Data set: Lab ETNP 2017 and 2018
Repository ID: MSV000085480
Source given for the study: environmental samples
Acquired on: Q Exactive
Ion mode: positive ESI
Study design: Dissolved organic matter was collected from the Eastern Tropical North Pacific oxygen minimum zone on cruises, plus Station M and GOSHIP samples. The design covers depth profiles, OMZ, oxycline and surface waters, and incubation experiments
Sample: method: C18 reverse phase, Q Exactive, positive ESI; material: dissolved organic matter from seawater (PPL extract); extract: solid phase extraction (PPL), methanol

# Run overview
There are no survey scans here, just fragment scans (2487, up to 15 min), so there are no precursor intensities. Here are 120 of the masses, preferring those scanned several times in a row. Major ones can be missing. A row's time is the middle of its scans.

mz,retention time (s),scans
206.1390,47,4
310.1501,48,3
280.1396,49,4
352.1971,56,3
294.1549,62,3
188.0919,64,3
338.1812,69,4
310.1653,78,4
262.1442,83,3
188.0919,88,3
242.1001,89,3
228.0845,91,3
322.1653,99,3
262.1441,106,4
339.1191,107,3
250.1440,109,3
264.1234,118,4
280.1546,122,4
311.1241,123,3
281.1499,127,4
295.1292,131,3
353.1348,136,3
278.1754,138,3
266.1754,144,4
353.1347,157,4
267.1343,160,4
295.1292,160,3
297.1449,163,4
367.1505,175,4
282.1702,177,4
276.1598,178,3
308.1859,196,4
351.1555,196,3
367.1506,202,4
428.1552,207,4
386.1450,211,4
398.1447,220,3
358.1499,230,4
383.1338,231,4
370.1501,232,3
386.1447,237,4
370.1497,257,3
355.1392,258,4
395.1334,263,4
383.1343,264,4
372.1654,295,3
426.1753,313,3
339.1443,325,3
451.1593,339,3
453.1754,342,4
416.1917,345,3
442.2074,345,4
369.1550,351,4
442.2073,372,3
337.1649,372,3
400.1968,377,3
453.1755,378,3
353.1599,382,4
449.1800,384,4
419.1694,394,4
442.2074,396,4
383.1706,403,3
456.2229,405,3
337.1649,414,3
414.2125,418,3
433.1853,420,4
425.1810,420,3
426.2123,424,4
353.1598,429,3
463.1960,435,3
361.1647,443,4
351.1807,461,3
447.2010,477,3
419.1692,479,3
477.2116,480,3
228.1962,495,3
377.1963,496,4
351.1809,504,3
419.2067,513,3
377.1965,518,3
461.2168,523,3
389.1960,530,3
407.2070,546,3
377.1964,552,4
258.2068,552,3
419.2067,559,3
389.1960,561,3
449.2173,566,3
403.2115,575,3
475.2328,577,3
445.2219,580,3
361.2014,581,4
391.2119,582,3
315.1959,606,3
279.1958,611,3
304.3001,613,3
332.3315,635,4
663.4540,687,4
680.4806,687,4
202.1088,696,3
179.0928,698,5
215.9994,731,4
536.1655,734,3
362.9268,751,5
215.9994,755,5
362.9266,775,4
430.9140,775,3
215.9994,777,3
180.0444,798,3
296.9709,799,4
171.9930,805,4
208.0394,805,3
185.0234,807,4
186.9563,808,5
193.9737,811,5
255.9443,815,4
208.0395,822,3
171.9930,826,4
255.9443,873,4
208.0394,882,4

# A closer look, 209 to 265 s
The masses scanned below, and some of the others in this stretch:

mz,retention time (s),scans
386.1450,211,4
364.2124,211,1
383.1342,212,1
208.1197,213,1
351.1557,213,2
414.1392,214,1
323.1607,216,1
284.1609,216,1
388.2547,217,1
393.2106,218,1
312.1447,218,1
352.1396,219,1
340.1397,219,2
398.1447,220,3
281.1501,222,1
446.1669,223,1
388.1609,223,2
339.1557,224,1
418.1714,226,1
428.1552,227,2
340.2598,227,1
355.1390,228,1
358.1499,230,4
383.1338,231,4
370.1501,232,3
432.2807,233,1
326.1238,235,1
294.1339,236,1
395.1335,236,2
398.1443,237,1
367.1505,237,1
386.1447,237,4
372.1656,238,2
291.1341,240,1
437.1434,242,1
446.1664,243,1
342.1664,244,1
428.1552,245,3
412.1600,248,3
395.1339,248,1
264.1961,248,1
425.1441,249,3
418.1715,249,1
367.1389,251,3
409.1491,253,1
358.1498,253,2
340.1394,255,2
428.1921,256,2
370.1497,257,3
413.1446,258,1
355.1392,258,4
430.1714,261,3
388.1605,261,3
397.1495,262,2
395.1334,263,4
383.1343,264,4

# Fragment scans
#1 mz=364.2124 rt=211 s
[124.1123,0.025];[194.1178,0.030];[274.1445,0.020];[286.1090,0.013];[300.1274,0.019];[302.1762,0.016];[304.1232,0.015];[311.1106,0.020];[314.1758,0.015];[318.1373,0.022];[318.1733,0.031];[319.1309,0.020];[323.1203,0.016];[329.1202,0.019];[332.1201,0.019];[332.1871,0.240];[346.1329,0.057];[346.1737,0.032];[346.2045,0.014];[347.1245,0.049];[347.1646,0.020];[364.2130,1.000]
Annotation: Likely formula C20H29NO5 ([M+H]+, ion C20H30NO5+). Estimated probability 0.84.
Annotated peaks: 364.2130 C20H30NO5+ precursor | 332.1871 C19H26NO4+ (loss of CH4O) | 314.1758 C19H24NO3+ | 302.1762 C18H24NO3+ (loss of C2H6O2) | 274.1445 C16H20NO3+ (loss of C4H10O2) | 194.1178 C11H16NO2+ | 124.1123 C8H14N+

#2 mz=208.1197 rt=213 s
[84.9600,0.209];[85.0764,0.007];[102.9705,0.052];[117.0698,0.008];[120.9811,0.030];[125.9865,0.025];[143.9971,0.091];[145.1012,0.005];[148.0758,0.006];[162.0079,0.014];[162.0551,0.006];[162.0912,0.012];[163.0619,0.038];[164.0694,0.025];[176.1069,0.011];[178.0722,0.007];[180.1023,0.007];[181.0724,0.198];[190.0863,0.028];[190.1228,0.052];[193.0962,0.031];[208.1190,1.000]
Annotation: Best ion formula, uncertain: C9H14N5O+. Another ion of the same compound would help confirm this.

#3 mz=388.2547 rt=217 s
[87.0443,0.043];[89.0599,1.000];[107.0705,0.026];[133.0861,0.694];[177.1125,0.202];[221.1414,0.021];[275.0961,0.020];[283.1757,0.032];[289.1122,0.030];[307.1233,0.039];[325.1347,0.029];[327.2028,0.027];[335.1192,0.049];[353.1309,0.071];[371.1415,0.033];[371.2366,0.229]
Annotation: Octaethylene glycol, OCCOCCOCCOCCOCCOCCOCCOCCO; C16H34O9, [M+NH4]+. No standard was run. Estimated probability 0.90.
Annotated peaks: 177.1125 C8H17O4+ (*CCOCCOCCOCCO) | 133.0861 C6H13O3+ (*CCOCCOCCO) | 89.0599 C4H9O2+ (*CCOCCO) | 87.0443 C4H7O2+
Structure candidates for C16H34O9 [M+NH4]+, most likely first: Octaethylene glycol, OCCOCCOCCOCCOCCOCCOCCOCCO: 0.90 | other: 0.10

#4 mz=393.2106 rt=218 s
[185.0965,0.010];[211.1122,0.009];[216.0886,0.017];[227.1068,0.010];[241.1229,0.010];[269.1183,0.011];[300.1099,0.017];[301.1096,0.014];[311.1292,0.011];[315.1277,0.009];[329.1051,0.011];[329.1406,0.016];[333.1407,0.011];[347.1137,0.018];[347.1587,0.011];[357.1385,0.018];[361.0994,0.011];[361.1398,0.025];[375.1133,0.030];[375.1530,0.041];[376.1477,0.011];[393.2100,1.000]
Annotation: Comes out with scan 3, and together they fit one molecule, C16H34O9, as [M+NH4]+ there and [M+Na]+ here. That would make the ion C16H34NaO9+.

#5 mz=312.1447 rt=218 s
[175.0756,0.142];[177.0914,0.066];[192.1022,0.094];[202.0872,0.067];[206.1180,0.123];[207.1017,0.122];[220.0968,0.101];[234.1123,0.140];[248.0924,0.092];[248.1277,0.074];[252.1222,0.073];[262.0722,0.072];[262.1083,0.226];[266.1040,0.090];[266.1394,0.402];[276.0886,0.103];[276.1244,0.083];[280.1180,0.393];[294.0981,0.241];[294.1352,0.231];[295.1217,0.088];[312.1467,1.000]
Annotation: Mass differences fit H2O to 294.1352, CH4O to 280.1180, CH2O2 to 266.1394, C2H6O to 266.1040.

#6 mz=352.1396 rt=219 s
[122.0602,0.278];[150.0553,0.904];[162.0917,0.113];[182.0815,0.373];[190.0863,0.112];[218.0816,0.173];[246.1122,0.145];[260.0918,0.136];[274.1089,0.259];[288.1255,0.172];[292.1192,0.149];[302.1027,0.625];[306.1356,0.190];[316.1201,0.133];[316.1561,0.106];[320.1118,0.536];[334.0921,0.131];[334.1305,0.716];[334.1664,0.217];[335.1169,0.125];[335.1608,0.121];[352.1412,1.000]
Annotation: Likely formula C17H21NO7 ([M+H]+, ion C17H22NO7+). Estimated probability 0.88.
Annotated peaks: 352.1412 C17H22NO7+ precursor | 302.1027 C16H16NO5+ | 292.1192 C15H18NO5+ (loss of C2H4O2) | 260.0918 C14H14NO4+ (loss of C3H8O3) | 246.1122 C14H16NO3+ | 218.0816 C12H12NO3+ | 190.0863 C11H12NO2+ | 182.0815 C9H12NO3+ | 162.0917 C10H12NO+ | 150.0553 C8H8NO2+ | 122.0602 C7H8NO+

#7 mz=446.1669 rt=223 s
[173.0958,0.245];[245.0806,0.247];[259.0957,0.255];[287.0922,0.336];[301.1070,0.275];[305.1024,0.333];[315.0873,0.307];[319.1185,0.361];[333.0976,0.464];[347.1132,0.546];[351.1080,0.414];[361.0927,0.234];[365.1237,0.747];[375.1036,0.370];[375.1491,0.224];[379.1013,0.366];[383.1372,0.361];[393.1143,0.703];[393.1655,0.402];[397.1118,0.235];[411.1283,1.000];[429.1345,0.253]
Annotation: Best ion formula, uncertain: C19H28NO11+. Estimated probability 0.69.
Annotated peaks: 411.1283 C19H23O10+ (loss of H2O + NH3) | 365.1237 C18H21O8+ | 361.0927 C18H17O8+ | 351.1080 C17H19O8+ | 347.1132 C18H19O7+ | 333.0976 C17H17O7+ | 319.1185 C17H19O6+ | 315.0873 C17H15O6+ | 305.1024 C16H17O6+ | 301.1070 C17H17O5+ | 287.0922 C16H15O5+ | 245.0806 C14H13O4+ | 173.0958 C12H13O+

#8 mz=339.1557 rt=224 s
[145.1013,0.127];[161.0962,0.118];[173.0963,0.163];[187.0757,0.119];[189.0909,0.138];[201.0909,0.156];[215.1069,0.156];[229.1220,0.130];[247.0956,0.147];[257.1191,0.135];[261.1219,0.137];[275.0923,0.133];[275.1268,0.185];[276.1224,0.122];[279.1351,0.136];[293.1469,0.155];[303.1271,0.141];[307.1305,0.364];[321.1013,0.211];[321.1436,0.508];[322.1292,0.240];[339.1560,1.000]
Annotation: Best ion formula, uncertain: C16H23N2O6+. This scan alone may not settle the call. Estimated probability 0.76.
Annotated peaks: 339.1560 C16H23N2O6+ precursor | 322.1292 C16H20NO6+ (loss of NH3) | 279.1351 C14H19N2O4+ (loss of C2H4O2) | 275.0923 C15H15O5+ | 229.1220 C15H17O2+ | 215.1069 C14H15O2+ | 201.0909 C13H13O2+ | 189.0909 C12H13O2+ | 187.0757 C12H11O2+ | 173.0963 C12H13O+ | 161.0962 C11H13O+ | 145.1013 C11H13+

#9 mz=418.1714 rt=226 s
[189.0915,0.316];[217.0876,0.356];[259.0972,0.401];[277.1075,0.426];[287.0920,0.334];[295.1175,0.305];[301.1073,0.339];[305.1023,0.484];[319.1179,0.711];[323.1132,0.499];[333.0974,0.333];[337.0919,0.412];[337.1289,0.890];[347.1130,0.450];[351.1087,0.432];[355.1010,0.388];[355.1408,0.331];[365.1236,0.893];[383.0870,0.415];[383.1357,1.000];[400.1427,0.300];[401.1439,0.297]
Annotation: Likely formula C18H24O10 ([M+NH4]+, ion C18H28NO10+). Estimated probability 0.94.
Annotated peaks: 401.1439 C18H25O10+ (loss of NH3) | 365.1236 C18H21O8+ (loss of 2 H2O + NH3) | 351.1087 C17H19O8+ | 347.1130 C18H19O7+ | 337.1289 C17H21O7+ | 337.0919 C16H17O8+ | 333.0974 C17H17O7+ | 323.1132 C16H19O7+ | 319.1179 C17H19O6+ | 305.1023 C16H17O6+ | 301.1073 C17H17O5+ | 295.1175 C15H19O6+ | 287.0920 C16H15O5+ | 277.1075 C15H17O5+ | 259.0972 C15H15O4+ | 189.0915 C12H13O2+

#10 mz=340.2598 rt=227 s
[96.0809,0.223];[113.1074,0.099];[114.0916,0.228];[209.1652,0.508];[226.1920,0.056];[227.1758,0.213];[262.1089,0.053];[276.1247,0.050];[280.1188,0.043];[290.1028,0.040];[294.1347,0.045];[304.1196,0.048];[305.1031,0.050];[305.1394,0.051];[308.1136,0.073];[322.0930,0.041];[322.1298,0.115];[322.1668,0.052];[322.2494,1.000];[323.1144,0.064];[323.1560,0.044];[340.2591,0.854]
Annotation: Tentatively O=C1CCCCCNC(=O)CCCCCNC(=O)CCCCCN1 (C18H33N3O3, [M+H]+). Estimated probability 0.67. Class: Lactams.
Annotated peaks: 340.2591 C18H34N3O3+ precursor | 322.2494 C18H32N3O2+ (loss of H2O) | 227.1758 C12H23N2O2+ | 226.1920 C12H24N3O+ | 209.1652 C12H21N2O+ | 114.0916 C6H12NO+ | 113.1074 C6H13N2+ | 96.0809 C6H10N+
Structure candidates, most likely first: O=C1CCCCCNC(=O)CCCCCNC(=O)CCCCCN1 as [M+H]+: 0.67 | 6-[6-(6-aminohexanoylamino)hexanoylamino]hexanoic acid, NCCCCCC(=O)NCCCCCC(=O)NCCCCCC(=O)O as [M+H-H2O]+: 0.03 | other: 0.30

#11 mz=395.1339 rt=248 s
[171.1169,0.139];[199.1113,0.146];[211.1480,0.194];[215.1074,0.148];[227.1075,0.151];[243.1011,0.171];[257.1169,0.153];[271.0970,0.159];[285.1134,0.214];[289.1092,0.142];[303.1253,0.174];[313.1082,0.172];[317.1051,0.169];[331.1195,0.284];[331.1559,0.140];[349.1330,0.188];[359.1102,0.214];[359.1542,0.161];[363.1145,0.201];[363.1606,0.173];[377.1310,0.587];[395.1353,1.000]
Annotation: Likely formula C19H22O9 ([M+H]+, ion C19H23O9+). Estimated probability 0.91.
Annotated peaks: 395.1353 C19H23O9+ precursor | 313.1082 C18H17O5+ | 285.1134 C17H17O4+ | 271.0970 C16H15O4+ | 257.1169 C16H17O3+ | 243.1011 C15H15O3+ | 227.1075 C15H15O2+ | 215.1074 C14H15O2+ | 211.1480 C16H19+ | 199.1113 C14H15O+ | 171.1169 C13H15+

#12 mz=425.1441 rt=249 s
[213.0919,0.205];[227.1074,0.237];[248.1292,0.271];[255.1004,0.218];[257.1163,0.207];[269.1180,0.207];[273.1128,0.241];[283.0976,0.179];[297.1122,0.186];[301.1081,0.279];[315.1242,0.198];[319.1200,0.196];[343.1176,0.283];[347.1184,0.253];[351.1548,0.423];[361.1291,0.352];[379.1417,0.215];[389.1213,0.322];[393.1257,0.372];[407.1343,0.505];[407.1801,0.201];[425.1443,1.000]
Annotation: Likely formula C20H24O10 ([M+H]+, ion C20H25O10+). Estimated probability 0.84.
Annotated peaks: 425.1443 C20H25O10+ precursor | 407.1343 C20H23O9+ (loss of H2O) | 361.1291 C19H21O7+ (loss of CH2O2 + H2O) | 343.1176 C19H19O6+ | 315.1242 C18H19O5+ | 301.1081 C17H17O5+ | 297.1122 C18H17O4+ | 283.0976 C17H15O4+ | 273.1128 C16H17O4+ | 269.1180 C17H17O3+ | 227.1074 C15H15O2+ | 213.0919 C14H13O2+

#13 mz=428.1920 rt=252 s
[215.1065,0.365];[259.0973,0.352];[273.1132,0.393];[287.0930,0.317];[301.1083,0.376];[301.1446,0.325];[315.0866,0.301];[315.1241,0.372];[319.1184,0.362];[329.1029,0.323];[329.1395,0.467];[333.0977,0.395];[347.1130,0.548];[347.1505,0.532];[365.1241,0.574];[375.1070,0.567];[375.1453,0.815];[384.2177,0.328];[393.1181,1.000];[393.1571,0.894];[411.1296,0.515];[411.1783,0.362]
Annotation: Likely formula C20H26O9 ([M+NH4]+, ion C20H30NO9+). Estimated probability 0.94.
Annotated peaks: 375.1453 C20H23O7+ (loss of 2 H2O + NH3) | 365.1241 C18H21O8+ | 347.1505 C19H23O6+ | 347.1130 C18H19O7+ | 333.0977 C17H17O7+ | 329.1395 C19H21O5+ | 329.1029 C18H17O6+ | 319.1184 C17H19O6+ | 315.1241 C18H19O5+ | 315.0866 C17H15O6+ | 301.1446 C18H21O4+ | 301.1083 C17H17O5+ | 215.1065 C14H15O2+

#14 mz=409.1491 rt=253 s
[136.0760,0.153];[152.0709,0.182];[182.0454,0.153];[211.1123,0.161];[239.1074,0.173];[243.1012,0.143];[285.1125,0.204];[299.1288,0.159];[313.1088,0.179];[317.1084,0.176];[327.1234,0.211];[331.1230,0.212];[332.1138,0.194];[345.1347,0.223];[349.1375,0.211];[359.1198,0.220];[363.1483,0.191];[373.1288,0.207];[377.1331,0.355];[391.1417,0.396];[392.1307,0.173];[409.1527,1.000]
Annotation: Mass differences fit 2 H2O to 373.1288. Small ions: 152.0709 C8H10NO2+, 136.0760 C8H10NO+. Commonly read as 136.0760 (tyrosine immonium), though other structures fit.

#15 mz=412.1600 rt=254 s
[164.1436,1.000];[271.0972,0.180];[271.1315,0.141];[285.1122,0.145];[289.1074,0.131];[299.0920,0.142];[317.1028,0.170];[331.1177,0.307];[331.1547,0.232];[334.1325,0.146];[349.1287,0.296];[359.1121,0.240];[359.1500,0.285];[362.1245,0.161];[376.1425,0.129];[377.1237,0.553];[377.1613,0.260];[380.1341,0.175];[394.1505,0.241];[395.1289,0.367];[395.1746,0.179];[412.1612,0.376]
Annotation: Best ion formula, uncertain: C19H26NO9+. Another ion of the same compound would help confirm this. Estimated probability 0.89.
Annotated peaks: 412.1612 C19H26NO9+ precursor | 394.1505 C19H24NO8+ (loss of H2O) | 380.1341 C18H22NO8+ (loss of CH4O) | 377.1237 C19H21O8+ (loss of H2O + NH3) | 362.1245 C18H20NO7+ | 359.1121 C19H19O7+ (loss of 2 H2O + NH3) | 349.1287 C18H21O7+ (loss of CH5NO2) | 331.1177 C18H19O6+ | 317.1028 C17H17O6+ | 299.0920 C17H15O5+ | 289.1074 C16H17O5+ | 285.1122 C17H17O4+ | 271.0972 C16H15O4+ | 164.1436 C11H18N+

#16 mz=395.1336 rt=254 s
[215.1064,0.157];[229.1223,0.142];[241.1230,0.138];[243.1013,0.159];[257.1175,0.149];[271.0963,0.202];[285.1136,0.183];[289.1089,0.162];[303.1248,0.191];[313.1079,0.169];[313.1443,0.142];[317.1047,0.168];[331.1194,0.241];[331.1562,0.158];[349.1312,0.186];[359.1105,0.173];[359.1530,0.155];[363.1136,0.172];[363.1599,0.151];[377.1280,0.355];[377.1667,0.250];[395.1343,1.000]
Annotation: Ion formula C19H23O9+; adduct and structure open. This scan alone may not settle the call.

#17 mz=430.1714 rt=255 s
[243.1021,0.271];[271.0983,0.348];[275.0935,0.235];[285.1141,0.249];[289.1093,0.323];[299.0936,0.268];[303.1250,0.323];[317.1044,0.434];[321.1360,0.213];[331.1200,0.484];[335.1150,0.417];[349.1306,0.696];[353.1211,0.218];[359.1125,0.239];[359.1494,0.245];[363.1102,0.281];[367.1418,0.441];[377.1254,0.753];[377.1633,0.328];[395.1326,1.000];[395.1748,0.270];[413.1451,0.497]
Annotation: Ion formula C19H28NO10+; adduct and structure open. This scan alone may not settle the call.

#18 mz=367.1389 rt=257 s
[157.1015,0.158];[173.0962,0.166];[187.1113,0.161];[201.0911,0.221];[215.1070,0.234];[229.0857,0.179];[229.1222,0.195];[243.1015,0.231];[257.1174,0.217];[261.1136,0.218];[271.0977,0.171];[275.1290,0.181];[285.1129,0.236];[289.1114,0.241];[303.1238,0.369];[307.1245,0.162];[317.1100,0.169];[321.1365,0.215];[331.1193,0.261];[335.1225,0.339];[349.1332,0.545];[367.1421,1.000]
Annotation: Mass differences fit CH2O2 + H2O to 303.1238. Small ions: 157.1015 C12H13+.

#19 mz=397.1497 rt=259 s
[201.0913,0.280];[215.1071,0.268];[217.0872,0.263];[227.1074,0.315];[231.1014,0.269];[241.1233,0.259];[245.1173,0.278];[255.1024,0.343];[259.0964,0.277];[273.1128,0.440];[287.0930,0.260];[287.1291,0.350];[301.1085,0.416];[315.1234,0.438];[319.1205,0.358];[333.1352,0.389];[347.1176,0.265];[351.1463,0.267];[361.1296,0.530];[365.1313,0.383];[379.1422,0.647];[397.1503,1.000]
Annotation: Likely formula C19H24O9 ([M+H]+, ion C19H25O9+). Estimated probability 0.95.
Annotated peaks: 397.1503 C19H25O9+ precursor | 361.1296 C19H21O7+ (loss of 2 H2O) | 315.1234 C18H19O5+ | 301.1085 C17H17O5+ | 287.1291 C17H19O4+ | 273.1128 C16H17O4+ | 259.0964 C15H15O4+ | 255.1024 C16H15O3+ | 245.1173 C15H17O3+ | 241.1233 C16H17O2+ | 231.1014 C14H15O3+ | 227.1074 C15H15O2+ | 217.0872 C13H13O3+ | 215.1071 C14H15O2+ | 201.0913 C13H13O2+

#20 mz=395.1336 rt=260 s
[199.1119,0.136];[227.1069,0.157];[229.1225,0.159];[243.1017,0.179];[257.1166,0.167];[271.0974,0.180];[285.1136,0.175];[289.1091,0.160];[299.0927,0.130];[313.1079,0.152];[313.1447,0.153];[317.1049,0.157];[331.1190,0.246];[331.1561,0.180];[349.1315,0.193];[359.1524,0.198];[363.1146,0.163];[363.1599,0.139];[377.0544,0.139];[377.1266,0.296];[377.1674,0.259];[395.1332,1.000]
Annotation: Likely formula C19H22O9 ([M+H]+, ion C19H23O9+). Estimated probability 0.87.
Annotated peaks: 395.1332 C19H23O9+ precursor | 331.1190 C18H19O6+ (loss of CH2O2 + H2O) | 313.1079 C18H17O5+ | 299.0927 C17H15O5+ | 285.1136 C17H17O4+ | 271.0974 C16H15O4+ | 257.1166 C16H17O3+ | 243.1017 C15H15O3+ | 229.1225 C15H17O2+ | 227.1069 C15H15O2+ | 199.1119 C14H15O+

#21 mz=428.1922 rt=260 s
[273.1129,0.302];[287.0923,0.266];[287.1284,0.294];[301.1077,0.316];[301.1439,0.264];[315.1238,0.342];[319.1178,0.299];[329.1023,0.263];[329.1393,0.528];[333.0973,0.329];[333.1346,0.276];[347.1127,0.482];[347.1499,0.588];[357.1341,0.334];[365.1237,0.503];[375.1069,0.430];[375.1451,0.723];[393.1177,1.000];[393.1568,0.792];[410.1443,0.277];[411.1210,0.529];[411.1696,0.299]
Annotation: Likely formula C20H26O9 ([M+NH4]+, ion C20H30NO9+). Estimated probability 0.98.
Annotated peaks: 375.1451 C20H23O7+ (loss of 2 H2O + NH3) | 365.1237 C18H21O8+ | 357.1341 C20H21O6+ | 347.1499 C19H23O6+ | 347.1127 C18H19O7+ | 333.1346 C18H21O6+ | 333.0973 C17H17O7+ | 329.1393 C19H21O5+ | 329.1023 C18H17O6+ | 319.1178 C17H19O6+ | 315.1238 C18H19O5+ | 301.1439 C18H21O4+ | 301.1077 C17H17O5+ | 287.1284 C17H19O4+

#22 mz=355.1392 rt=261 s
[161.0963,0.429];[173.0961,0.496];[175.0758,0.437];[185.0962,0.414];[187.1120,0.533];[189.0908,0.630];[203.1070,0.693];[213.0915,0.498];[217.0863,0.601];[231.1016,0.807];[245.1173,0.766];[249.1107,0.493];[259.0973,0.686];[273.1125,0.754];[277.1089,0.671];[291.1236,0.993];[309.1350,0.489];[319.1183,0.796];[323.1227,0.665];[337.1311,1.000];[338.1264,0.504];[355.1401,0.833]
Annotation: Likely formula C17H22O8 ([M+H]+, ion C17H23O8+). Estimated probability 0.92.
Annotated peaks: 355.1401 C17H23O8+ precursor | 319.1183 C17H19O6+ (loss of 2 H2O) | 291.1236 C16H19O5+ (loss of CH2O2 + H2O) | 273.1125 C16H17O4+ | 259.0973 C15H15O4+ | 245.1173 C15H17O3+ | 231.1016 C14H15O3+ | 217.0863 C13H13O3+ | 213.0915 C14H13O2+ | 203.1070 C13H15O2+ | 189.0908 C12H13O2+ | 187.1120 C13H15O+ | 185.0962 C13H13O+ | 175.0758 C11H11O2+ | 173.0961 C12H13O+ | 161.0963 C11H13O+

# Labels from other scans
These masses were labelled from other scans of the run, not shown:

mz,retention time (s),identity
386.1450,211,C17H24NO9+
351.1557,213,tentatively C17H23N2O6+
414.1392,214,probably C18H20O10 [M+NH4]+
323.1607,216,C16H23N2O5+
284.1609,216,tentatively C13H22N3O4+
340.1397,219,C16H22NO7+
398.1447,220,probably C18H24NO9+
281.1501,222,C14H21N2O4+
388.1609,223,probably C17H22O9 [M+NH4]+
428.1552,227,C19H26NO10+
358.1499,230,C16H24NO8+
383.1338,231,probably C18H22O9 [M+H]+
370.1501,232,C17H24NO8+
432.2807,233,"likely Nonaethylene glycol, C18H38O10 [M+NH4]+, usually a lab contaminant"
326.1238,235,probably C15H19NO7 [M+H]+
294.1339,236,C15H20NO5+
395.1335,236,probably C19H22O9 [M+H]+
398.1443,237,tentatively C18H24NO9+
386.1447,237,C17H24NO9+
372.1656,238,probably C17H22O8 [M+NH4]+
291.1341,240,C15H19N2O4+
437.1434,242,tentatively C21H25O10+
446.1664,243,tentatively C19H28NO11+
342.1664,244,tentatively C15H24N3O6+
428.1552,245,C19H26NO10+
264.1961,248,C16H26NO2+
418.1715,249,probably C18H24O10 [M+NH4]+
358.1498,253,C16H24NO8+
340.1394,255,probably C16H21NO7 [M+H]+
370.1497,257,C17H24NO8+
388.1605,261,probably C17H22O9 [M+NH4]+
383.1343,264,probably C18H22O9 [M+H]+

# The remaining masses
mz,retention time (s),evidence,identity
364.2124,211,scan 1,probably C20H29NO5 [M+H]+
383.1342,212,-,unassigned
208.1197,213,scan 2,tentatively C9H14N5O+
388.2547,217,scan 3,"Octaethylene glycol, C16H34O9 [M+NH4]+, usually a lab contaminant"
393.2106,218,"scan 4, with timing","probably [M+Na]+ of the molecule that gives 388.2547 (Octaethylene glycol), usually a lab contaminant"
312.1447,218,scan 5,unassigned
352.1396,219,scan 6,probably C17H21NO7 [M+H]+
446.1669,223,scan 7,tentatively C19H28NO11+
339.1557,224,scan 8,tentatively C16H23N2O6+
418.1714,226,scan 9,probably C18H24O10 [M+NH4]+
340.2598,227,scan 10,"tentatively O=C1CCCCCNC(=O)CCCCCNC(=O)CCCCCN1, C18H33N3O3 [M+H]+, usually a lab contaminant"
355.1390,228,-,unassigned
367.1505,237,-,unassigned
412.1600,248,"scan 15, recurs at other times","tentatively C19H26NO9+ (perhaps background, or a peak's tail)"
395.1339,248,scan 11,probably C19H22O9 [M+H]+
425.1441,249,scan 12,probably C20H24O10 [M+H]+
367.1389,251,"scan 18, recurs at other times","unassigned (perhaps background, or a peak's tail)"
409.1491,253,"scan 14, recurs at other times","unassigned (perhaps background, or a peak's tail)"
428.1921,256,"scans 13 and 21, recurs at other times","probably C20H26O9 [M+NH4]+ (perhaps background, or a peak's tail)"
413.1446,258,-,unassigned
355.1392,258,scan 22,probably C17H22O8 [M+H]+
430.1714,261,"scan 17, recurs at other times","probably C19H28NO10+ (perhaps background, or a peak's tail)"
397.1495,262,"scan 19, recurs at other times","probably C19H24O9 [M+H]+ (perhaps background, or a peak's tail)"
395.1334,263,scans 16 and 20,probably C19H22O9 [M+H]+

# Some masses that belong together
- At 217 s, 2 masses probably come from one molecule, Octaethylene glycol (C16H34O9), usually a lab contaminant: 388.2547 [M+NH4]+ and 393.2106 [M+Na]+.